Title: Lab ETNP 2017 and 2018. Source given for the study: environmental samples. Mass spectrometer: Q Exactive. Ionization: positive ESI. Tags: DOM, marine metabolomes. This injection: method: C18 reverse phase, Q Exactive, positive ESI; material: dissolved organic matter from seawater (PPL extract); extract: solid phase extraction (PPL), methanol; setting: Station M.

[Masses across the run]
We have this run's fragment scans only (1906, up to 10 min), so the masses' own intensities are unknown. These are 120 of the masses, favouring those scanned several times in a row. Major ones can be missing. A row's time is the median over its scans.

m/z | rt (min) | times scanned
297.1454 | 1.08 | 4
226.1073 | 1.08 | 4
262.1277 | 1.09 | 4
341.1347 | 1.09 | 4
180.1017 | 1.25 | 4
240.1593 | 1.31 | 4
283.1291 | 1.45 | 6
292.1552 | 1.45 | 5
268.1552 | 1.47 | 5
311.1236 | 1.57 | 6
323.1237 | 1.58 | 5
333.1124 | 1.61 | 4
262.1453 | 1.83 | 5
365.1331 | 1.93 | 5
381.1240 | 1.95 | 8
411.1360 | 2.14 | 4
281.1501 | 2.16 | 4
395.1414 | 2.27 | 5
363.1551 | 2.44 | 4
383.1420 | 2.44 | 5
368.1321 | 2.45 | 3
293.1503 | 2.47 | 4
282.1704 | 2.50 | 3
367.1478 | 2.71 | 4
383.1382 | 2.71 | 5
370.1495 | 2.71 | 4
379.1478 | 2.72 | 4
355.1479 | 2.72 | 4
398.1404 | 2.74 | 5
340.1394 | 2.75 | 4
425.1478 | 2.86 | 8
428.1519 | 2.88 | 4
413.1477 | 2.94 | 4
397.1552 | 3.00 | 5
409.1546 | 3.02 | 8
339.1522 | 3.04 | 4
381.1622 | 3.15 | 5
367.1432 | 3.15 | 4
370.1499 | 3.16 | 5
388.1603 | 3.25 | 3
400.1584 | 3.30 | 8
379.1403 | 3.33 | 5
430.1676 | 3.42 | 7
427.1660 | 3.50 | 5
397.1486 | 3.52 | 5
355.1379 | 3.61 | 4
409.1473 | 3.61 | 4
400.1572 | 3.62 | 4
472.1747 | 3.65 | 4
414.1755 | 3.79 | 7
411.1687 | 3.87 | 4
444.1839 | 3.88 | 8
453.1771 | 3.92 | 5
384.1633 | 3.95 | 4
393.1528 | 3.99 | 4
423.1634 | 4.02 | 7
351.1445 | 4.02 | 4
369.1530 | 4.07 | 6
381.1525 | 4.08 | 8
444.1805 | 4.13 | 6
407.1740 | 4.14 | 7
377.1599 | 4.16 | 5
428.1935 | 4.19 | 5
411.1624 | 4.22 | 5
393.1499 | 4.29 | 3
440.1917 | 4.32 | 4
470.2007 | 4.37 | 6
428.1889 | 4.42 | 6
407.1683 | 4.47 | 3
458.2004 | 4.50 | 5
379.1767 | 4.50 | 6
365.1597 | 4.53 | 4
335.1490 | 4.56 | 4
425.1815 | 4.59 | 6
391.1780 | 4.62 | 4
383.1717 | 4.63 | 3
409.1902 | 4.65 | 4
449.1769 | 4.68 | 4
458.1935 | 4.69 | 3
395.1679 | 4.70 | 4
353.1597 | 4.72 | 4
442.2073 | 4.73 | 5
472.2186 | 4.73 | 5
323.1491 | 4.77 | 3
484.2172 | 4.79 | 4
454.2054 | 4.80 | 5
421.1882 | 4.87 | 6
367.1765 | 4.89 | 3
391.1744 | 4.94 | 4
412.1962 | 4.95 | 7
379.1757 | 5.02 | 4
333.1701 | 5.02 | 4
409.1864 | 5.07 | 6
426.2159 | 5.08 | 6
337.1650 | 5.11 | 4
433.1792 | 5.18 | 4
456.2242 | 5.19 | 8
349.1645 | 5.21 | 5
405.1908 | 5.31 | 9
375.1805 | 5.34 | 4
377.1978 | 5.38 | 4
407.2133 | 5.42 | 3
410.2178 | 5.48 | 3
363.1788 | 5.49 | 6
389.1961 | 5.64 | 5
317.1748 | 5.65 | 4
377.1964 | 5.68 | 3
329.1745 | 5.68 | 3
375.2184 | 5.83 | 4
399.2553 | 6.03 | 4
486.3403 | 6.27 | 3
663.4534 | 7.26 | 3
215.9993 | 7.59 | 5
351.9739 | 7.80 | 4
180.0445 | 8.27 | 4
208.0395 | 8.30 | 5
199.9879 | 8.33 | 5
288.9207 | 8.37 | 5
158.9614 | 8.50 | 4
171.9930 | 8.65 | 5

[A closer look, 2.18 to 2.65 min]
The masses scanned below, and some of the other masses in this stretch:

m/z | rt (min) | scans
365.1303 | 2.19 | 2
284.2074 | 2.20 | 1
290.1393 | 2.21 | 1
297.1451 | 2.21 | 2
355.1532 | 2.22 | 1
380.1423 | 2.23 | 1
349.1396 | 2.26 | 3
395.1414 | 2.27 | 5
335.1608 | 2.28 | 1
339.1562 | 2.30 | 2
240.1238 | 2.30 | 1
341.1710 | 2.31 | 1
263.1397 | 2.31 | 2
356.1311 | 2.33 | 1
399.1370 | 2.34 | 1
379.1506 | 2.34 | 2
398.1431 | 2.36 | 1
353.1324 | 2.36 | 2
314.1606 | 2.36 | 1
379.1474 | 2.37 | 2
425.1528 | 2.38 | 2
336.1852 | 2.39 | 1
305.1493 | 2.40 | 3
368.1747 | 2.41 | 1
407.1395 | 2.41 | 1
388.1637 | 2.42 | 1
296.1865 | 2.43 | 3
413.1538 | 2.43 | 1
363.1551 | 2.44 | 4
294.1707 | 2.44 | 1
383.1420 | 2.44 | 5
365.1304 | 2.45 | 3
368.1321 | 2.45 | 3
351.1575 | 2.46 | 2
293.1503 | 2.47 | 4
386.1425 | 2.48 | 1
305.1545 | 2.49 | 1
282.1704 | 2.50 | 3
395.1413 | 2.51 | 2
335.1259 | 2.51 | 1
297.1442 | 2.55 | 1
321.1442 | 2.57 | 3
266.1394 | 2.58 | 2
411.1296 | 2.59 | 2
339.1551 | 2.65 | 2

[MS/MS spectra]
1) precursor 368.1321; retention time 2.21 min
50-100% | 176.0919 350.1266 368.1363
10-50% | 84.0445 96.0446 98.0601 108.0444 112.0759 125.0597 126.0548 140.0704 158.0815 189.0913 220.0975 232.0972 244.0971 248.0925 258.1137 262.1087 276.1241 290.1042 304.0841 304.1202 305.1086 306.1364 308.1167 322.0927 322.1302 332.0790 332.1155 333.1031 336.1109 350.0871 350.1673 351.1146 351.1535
Fragments with one fitting formula: 158.0815 C7H12NO3+, 125.0597 C7H9O2+, 112.0759 C6H10NO+, 108.0444 C6H6NO+, 98.0601 C5H8NO+, 96.0446 C5H6NO+, 84.0445 C4H6NO+. Often a marker: 84.0445 (glutamate or glutamine fragment); isomers are possible.

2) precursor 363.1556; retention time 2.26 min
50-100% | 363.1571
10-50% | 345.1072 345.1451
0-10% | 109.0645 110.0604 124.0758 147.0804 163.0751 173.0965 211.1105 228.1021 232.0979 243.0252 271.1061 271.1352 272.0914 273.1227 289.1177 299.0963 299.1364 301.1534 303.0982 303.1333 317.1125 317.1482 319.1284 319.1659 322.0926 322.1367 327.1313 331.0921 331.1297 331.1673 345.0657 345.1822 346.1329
Best ion formula, uncertain: C18H23N2O6+. Estimated probability 0.54.
Peak formulas, by exact mass:
m/z 109.0645 C7H9O+
m/z 110.0604 C6H8NO+
m/z 124.0758 C7H10NO+
m/z 147.0804 C10H11O+
m/z 163.0751 C10H11O2+
m/z 173.0965 C12H13O+
m/z 228.1021 C14H14NO2+
m/z 232.0979 C13H14NO3+
m/z 271.1061 C12H17NO6+•
m/z 272.0914 C15H14NO4+
m/z 273.1227 C15H17N2O3+
m/z 289.1177 C15H17N2O4+
m/z 299.1364 C14H21NO6+•
m/z 301.1534 C17H21N2O3+
m/z 303.0982 C15H15N2O5+
m/z 303.1333 C16H19N2O4+
m/z 317.1125 C16H17N2O5+
m/z 317.1482 C17H21N2O4+
m/z 319.1284 C16H19N2O5+
m/z 319.1659 C17H23N2O4+
m/z 331.1297 C17H19N2O5+
m/z 345.1451 C18H21N2O5+
m/z 363.1571 precursor
Candidates for C18H22N2O6 [M+H]+, with the chance of each:
CCOC(=O)C1=C(C(=O)OC)C(C(=O)OC)C2C3=C(C=NN12)CCCC3 (0.10)
CCc1cc(C(=O)O)cc(CC)c1C1(O)C(=O)N2CCOCCN2C1=O (0.04)
none of these (0.86)

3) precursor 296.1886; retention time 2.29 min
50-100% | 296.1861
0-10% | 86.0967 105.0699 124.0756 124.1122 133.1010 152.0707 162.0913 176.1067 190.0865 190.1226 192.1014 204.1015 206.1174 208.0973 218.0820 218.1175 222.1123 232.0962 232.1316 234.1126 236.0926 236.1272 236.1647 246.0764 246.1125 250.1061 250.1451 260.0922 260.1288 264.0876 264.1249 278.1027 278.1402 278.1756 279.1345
Best ion formula, uncertain: C16H26NO4+.

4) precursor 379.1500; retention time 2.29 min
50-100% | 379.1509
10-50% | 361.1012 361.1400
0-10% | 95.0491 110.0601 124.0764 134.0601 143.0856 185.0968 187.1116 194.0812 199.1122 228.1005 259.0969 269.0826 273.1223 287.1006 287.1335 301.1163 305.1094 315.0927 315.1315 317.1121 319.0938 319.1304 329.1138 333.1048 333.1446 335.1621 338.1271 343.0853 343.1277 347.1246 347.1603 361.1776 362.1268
Composition C18H23N2O7+; not identified further. A better scan would help confirm this. Estimated probability 0.97.
Peak formulas, by exact mass:
m/z 95.0491 C6H7O+
m/z 110.0601 C6H8NO+
m/z 124.0764 C7H10NO+
m/z 134.0601 C8H8NO+
m/z 143.0856 C11H11+
m/z 185.0968 C13H13O+
m/z 187.1116 C13H15O+
m/z 194.0812 C10H12NO3+
m/z 199.1122 C14H15O+
m/z 228.1005 C11H16O5+•
m/z 259.0969 C15H15O4+
m/z 273.1223 C15H17N2O3+
m/z 287.1006 C12H17NO7+•
m/z 301.1163 C13H19NO7+•
m/z 315.1315 C14H21NO7+•
m/z 317.1121 C16H17N2O5+
m/z 319.0938 C15H15N2O6+
m/z 319.1304 C16H19N2O5+
m/z 329.1138 C17H17N2O5+
m/z 333.1446 C17H21N2O5+
m/z 343.1277 C18H19N2O5+
m/z 347.1246 C17H19N2O6+
m/z 361.1400 C18H21N2O6+
m/z 379.1509 precursor

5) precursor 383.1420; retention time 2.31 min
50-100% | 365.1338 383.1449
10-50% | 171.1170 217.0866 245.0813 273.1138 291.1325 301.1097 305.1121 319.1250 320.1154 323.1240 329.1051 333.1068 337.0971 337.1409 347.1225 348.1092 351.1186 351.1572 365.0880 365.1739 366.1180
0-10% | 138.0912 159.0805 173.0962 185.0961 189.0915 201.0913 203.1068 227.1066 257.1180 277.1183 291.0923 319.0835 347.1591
Losses from the precursor: CH2O2 + H2O to 319.1250. Fragments with one fitting formula: 171.1170 C13H15+.

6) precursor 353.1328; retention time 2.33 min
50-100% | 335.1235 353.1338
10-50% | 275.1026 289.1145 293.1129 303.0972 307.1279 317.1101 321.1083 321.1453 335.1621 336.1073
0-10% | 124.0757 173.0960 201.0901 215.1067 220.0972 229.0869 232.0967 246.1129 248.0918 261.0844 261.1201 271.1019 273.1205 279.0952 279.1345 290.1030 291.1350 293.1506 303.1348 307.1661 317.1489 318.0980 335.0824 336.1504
Best ion formula, uncertain: C16H21N2O7+. A better scan would help confirm this. Estimated probability 0.76.
Peak formulas, by exact mass:
m/z 124.0757 C7H10NO+
m/z 173.0960 C12H13O+
m/z 201.0901 C13H13O2+
m/z 215.1067 C14H15O2+
m/z 220.0972 C12H14NO3+
m/z 229.0869 C14H13O3+
m/z 232.0967 C13H14NO3+
m/z 246.1129 C14H16NO3+
m/z 248.0918 C13H14NO4+
m/z 275.1026 C14H15N2O4+
m/z 279.1345 C14H19N2O4+
m/z 289.1145 C12H19NO7+•
m/z 290.1030 C15H16NO5+
m/z 291.1350 C15H19N2O4+
m/z 293.1129 C14H17N2O5+
m/z 303.0972 C15H15N2O5+
m/z 307.1279 C15H19N2O5+
m/z 318.0980 C16H16NO6+
m/z 321.1083 C15H17N2O6+
m/z 335.1235 C16H19N2O6+
m/z 336.1073 C16H18NO7+
m/z 353.1338 precursor

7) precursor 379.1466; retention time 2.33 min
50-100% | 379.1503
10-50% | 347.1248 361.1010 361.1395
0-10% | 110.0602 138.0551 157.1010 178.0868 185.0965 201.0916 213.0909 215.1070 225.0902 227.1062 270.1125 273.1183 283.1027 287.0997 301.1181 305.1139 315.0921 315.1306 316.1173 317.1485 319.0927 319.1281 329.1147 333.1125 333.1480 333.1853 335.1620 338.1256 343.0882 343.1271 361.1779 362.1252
Losses from the precursor: CH2O2 + H2O to 315.1306. Fragments with one fitting formula: 157.1010 C12H13+, 138.0551 C7H8NO2+, 110.0602 C6H8NO+.

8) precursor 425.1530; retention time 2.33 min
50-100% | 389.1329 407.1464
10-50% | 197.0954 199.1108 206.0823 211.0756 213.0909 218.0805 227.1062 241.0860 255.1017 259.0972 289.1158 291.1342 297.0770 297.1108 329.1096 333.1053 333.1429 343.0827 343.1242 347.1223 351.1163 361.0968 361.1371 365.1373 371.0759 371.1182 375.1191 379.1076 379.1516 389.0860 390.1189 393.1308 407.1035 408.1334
Losses from the precursor: 2 H2O to 389.1329, CH2O2 + H2O to 361.1371.

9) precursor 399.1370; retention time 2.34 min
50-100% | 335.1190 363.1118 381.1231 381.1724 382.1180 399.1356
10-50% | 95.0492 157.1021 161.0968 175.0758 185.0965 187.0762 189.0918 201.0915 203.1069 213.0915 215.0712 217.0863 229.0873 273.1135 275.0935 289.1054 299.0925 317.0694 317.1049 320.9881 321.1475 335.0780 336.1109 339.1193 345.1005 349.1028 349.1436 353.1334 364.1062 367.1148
Fragments with one fitting formula: 157.1021 C12H13+, 95.0492 C6H7O+.

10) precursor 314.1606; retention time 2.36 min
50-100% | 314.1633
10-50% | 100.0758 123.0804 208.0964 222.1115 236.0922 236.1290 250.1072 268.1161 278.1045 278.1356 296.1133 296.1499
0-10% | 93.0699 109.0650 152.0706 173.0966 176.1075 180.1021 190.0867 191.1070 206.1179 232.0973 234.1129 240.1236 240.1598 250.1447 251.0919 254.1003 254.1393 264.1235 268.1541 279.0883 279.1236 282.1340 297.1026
Losses from the precursor: H2O to 296.1499, CH4O to 282.1340, CH2O2 to 268.1541, C2H4O2 to 254.1393. Fragments with one fitting formula: 152.0706 C8H10NO2+, 123.0804 C8H11O+, 109.0650 C7H9O+, 100.0758 C5H10NO+, 93.0699 C7H9+.

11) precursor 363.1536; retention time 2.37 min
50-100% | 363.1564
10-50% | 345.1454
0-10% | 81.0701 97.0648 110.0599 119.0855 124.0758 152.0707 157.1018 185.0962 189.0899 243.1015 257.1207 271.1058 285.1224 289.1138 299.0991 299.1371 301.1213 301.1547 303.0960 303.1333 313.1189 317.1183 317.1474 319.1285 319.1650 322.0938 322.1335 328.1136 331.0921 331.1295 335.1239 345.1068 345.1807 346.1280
Losses from the precursor: CO2 to 319.1650, CH2O2 to 317.1474, C2H4O2 to 303.1333, CH2O2 + H2O to 299.1371. Fragments with one fitting formula: 157.1018 C12H13+, 152.0707 C8H10NO2+, 124.0758 C7H10NO+, 119.0855 C9H11+, 97.0648 C6H9O+, 81.0701 C6H9+.

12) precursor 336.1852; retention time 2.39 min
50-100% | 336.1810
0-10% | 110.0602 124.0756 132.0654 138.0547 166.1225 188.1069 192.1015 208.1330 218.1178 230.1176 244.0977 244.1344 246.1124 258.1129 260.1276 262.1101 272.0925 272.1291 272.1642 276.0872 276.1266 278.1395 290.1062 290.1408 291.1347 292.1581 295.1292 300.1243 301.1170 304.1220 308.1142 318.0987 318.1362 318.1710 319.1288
Fragments with one fitting formula: 132.0654 C5H10NO3+, 110.0602 C6H8NO+.

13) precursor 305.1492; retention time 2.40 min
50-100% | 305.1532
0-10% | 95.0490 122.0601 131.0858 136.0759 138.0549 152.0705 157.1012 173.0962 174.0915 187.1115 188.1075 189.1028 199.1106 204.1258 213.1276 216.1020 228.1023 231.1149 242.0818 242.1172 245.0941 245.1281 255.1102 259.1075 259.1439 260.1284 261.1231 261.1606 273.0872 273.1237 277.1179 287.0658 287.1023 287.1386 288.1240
Losses from the precursor: H2O to 287.1386, CH4O to 273.1237, CH2O2 to 259.1439, C2H6O to 259.1075. Fragments with one fitting formula: 157.1012 C12H13+, 136.0759 C8H10NO+, 131.0858 C10H11+, 122.0601 C7H8NO+.

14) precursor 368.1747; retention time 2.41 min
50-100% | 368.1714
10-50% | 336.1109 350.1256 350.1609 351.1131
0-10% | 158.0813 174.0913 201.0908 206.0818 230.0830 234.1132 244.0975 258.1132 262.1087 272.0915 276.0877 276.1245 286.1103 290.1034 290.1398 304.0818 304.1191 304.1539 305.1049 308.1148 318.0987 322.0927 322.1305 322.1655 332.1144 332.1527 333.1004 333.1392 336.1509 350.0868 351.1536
Losses from the precursor: 2 H2O to 332.1527. Fragments with one fitting formula: 158.0813 C7H12NO3+.

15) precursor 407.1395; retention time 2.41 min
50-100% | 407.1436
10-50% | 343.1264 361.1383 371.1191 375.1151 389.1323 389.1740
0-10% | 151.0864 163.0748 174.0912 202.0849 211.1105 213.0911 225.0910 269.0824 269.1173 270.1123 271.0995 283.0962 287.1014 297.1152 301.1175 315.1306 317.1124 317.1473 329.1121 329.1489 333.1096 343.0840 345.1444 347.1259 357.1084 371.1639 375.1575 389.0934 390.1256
Best ion formula, uncertain: C21H25FO5P+. A better scan would help confirm this. Estimated probability 0.68.
Peak formulas, by exact mass:
m/z 163.0748 C10H11O2+
m/z 213.0911 C14H13O2+
m/z 225.0910 C15H13O2+
m/z 361.1383 C20H23FO3P+
m/z 371.1191 C21H21FO3P+
m/z 375.1151 C20H21FO4P+
m/z 389.1323 C21H23FO4P+
m/z 407.1436 precursor

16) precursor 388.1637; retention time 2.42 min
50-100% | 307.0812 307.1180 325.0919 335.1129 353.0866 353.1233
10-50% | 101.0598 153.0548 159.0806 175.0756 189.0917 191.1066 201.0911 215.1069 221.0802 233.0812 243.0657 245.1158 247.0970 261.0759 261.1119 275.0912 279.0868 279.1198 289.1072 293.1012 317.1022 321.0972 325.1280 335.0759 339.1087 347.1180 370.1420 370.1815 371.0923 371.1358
Fragments with one fitting formula: 153.0548 C8H9O3+, 101.0598 C5H9O2+.

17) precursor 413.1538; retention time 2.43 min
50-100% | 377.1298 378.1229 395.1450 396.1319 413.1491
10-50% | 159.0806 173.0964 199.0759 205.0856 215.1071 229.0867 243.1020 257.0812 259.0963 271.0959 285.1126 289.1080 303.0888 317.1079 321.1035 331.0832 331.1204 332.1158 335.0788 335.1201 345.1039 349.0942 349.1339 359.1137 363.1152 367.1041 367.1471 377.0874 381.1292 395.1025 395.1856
Losses from the precursor: CH2O2 to 367.1471.

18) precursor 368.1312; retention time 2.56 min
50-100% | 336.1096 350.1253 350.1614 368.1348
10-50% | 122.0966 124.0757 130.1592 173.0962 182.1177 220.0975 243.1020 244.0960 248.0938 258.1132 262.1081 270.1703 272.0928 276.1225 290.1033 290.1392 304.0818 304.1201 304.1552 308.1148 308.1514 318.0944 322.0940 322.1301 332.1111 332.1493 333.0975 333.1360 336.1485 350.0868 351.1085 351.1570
Losses from the precursor: 2 H2O to 332.1111. Fragments with one fitting formula: 130.1592 C8H20N+, 124.0757 C7H10NO+, 122.0966 C8H12N+.

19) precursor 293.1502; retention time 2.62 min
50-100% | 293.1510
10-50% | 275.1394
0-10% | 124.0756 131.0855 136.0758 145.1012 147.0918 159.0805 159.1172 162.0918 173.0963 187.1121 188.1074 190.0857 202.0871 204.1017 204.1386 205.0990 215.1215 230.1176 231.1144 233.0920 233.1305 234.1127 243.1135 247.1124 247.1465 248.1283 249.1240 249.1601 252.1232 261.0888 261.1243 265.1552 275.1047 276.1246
Composition C15H21N2O4+; not identified further. May be an in-source fragment. Estimated probability 0.99.
Peak formulas, by exact mass:
m/z 124.0756 C7H10NO+
m/z 131.0855 C10H11+
m/z 136.0758 C8H10NO+
m/z 145.1012 C11H13+
m/z 147.0918 C9H11N2+
m/z 159.0805 C11H11O+
m/z 159.1172 C12H15+
m/z 162.0918 C10H12NO+
m/z 173.0963 C12H13O+
m/z 187.1121 C13H15O+
m/z 188.1074 C12H14NO+
m/z 190.0857 C11H12NO2+
m/z 202.0871 C12H12NO2+
m/z 204.1017 C12H14NO2+
m/z 204.1386 C13H18NO+
m/z 230.1176 C14H16NO2+
m/z 233.0920 C12H13N2O3+
m/z 234.1127 C13H16NO3+
m/z 243.1135 C14H15N2O2+
m/z 248.1283 C14H18NO3+
m/z 249.1240 C13H17N2O3+
m/z 249.1601 C14H21N2O2+
m/z 252.1232 C13H18NO4+
m/z 261.1243 C14H17N2O3+
m/z 265.1552 C14H21N2O3+
m/z 275.1394 C15H19N2O3+
m/z 276.1246 C15H18NO4+
m/z 293.1510 precursor

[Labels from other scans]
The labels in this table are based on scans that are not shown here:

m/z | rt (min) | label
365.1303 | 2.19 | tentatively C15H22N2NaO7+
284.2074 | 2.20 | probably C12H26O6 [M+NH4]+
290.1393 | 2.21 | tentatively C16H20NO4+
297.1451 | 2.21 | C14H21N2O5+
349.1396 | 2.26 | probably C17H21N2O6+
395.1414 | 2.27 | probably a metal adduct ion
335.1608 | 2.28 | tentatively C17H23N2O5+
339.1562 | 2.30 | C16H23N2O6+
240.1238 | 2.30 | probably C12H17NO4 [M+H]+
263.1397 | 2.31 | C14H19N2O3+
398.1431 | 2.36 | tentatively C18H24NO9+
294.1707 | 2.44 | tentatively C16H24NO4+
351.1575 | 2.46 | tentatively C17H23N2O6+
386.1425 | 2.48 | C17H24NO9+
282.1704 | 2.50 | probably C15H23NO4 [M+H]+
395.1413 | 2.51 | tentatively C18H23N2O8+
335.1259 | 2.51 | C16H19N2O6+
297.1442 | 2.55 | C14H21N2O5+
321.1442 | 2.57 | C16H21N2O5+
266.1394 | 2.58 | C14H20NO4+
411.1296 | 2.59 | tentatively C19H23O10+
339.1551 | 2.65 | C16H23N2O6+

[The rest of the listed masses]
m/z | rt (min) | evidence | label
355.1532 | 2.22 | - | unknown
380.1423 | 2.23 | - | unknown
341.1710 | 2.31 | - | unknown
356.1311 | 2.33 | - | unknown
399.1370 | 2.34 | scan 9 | unknown
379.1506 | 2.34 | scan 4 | probably C18H23N2O7+
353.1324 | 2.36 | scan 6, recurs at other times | tentatively C16H21N2O7+ (perhaps background, or a peak's tail)
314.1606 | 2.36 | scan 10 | unknown
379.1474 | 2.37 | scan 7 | unknown
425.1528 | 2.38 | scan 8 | unknown
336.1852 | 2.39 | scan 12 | unknown
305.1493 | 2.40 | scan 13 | unknown
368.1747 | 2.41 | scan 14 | unknown
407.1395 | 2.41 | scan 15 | tentatively C21H25FO5P+
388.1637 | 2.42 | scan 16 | unknown
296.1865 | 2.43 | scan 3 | tentatively C16H26NO4+
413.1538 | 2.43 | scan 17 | unknown
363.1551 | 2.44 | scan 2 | tentatively C18H23N2O6+
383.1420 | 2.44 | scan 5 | unknown
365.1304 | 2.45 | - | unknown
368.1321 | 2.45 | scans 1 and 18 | unknown
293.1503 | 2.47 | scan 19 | C15H21N2O4+
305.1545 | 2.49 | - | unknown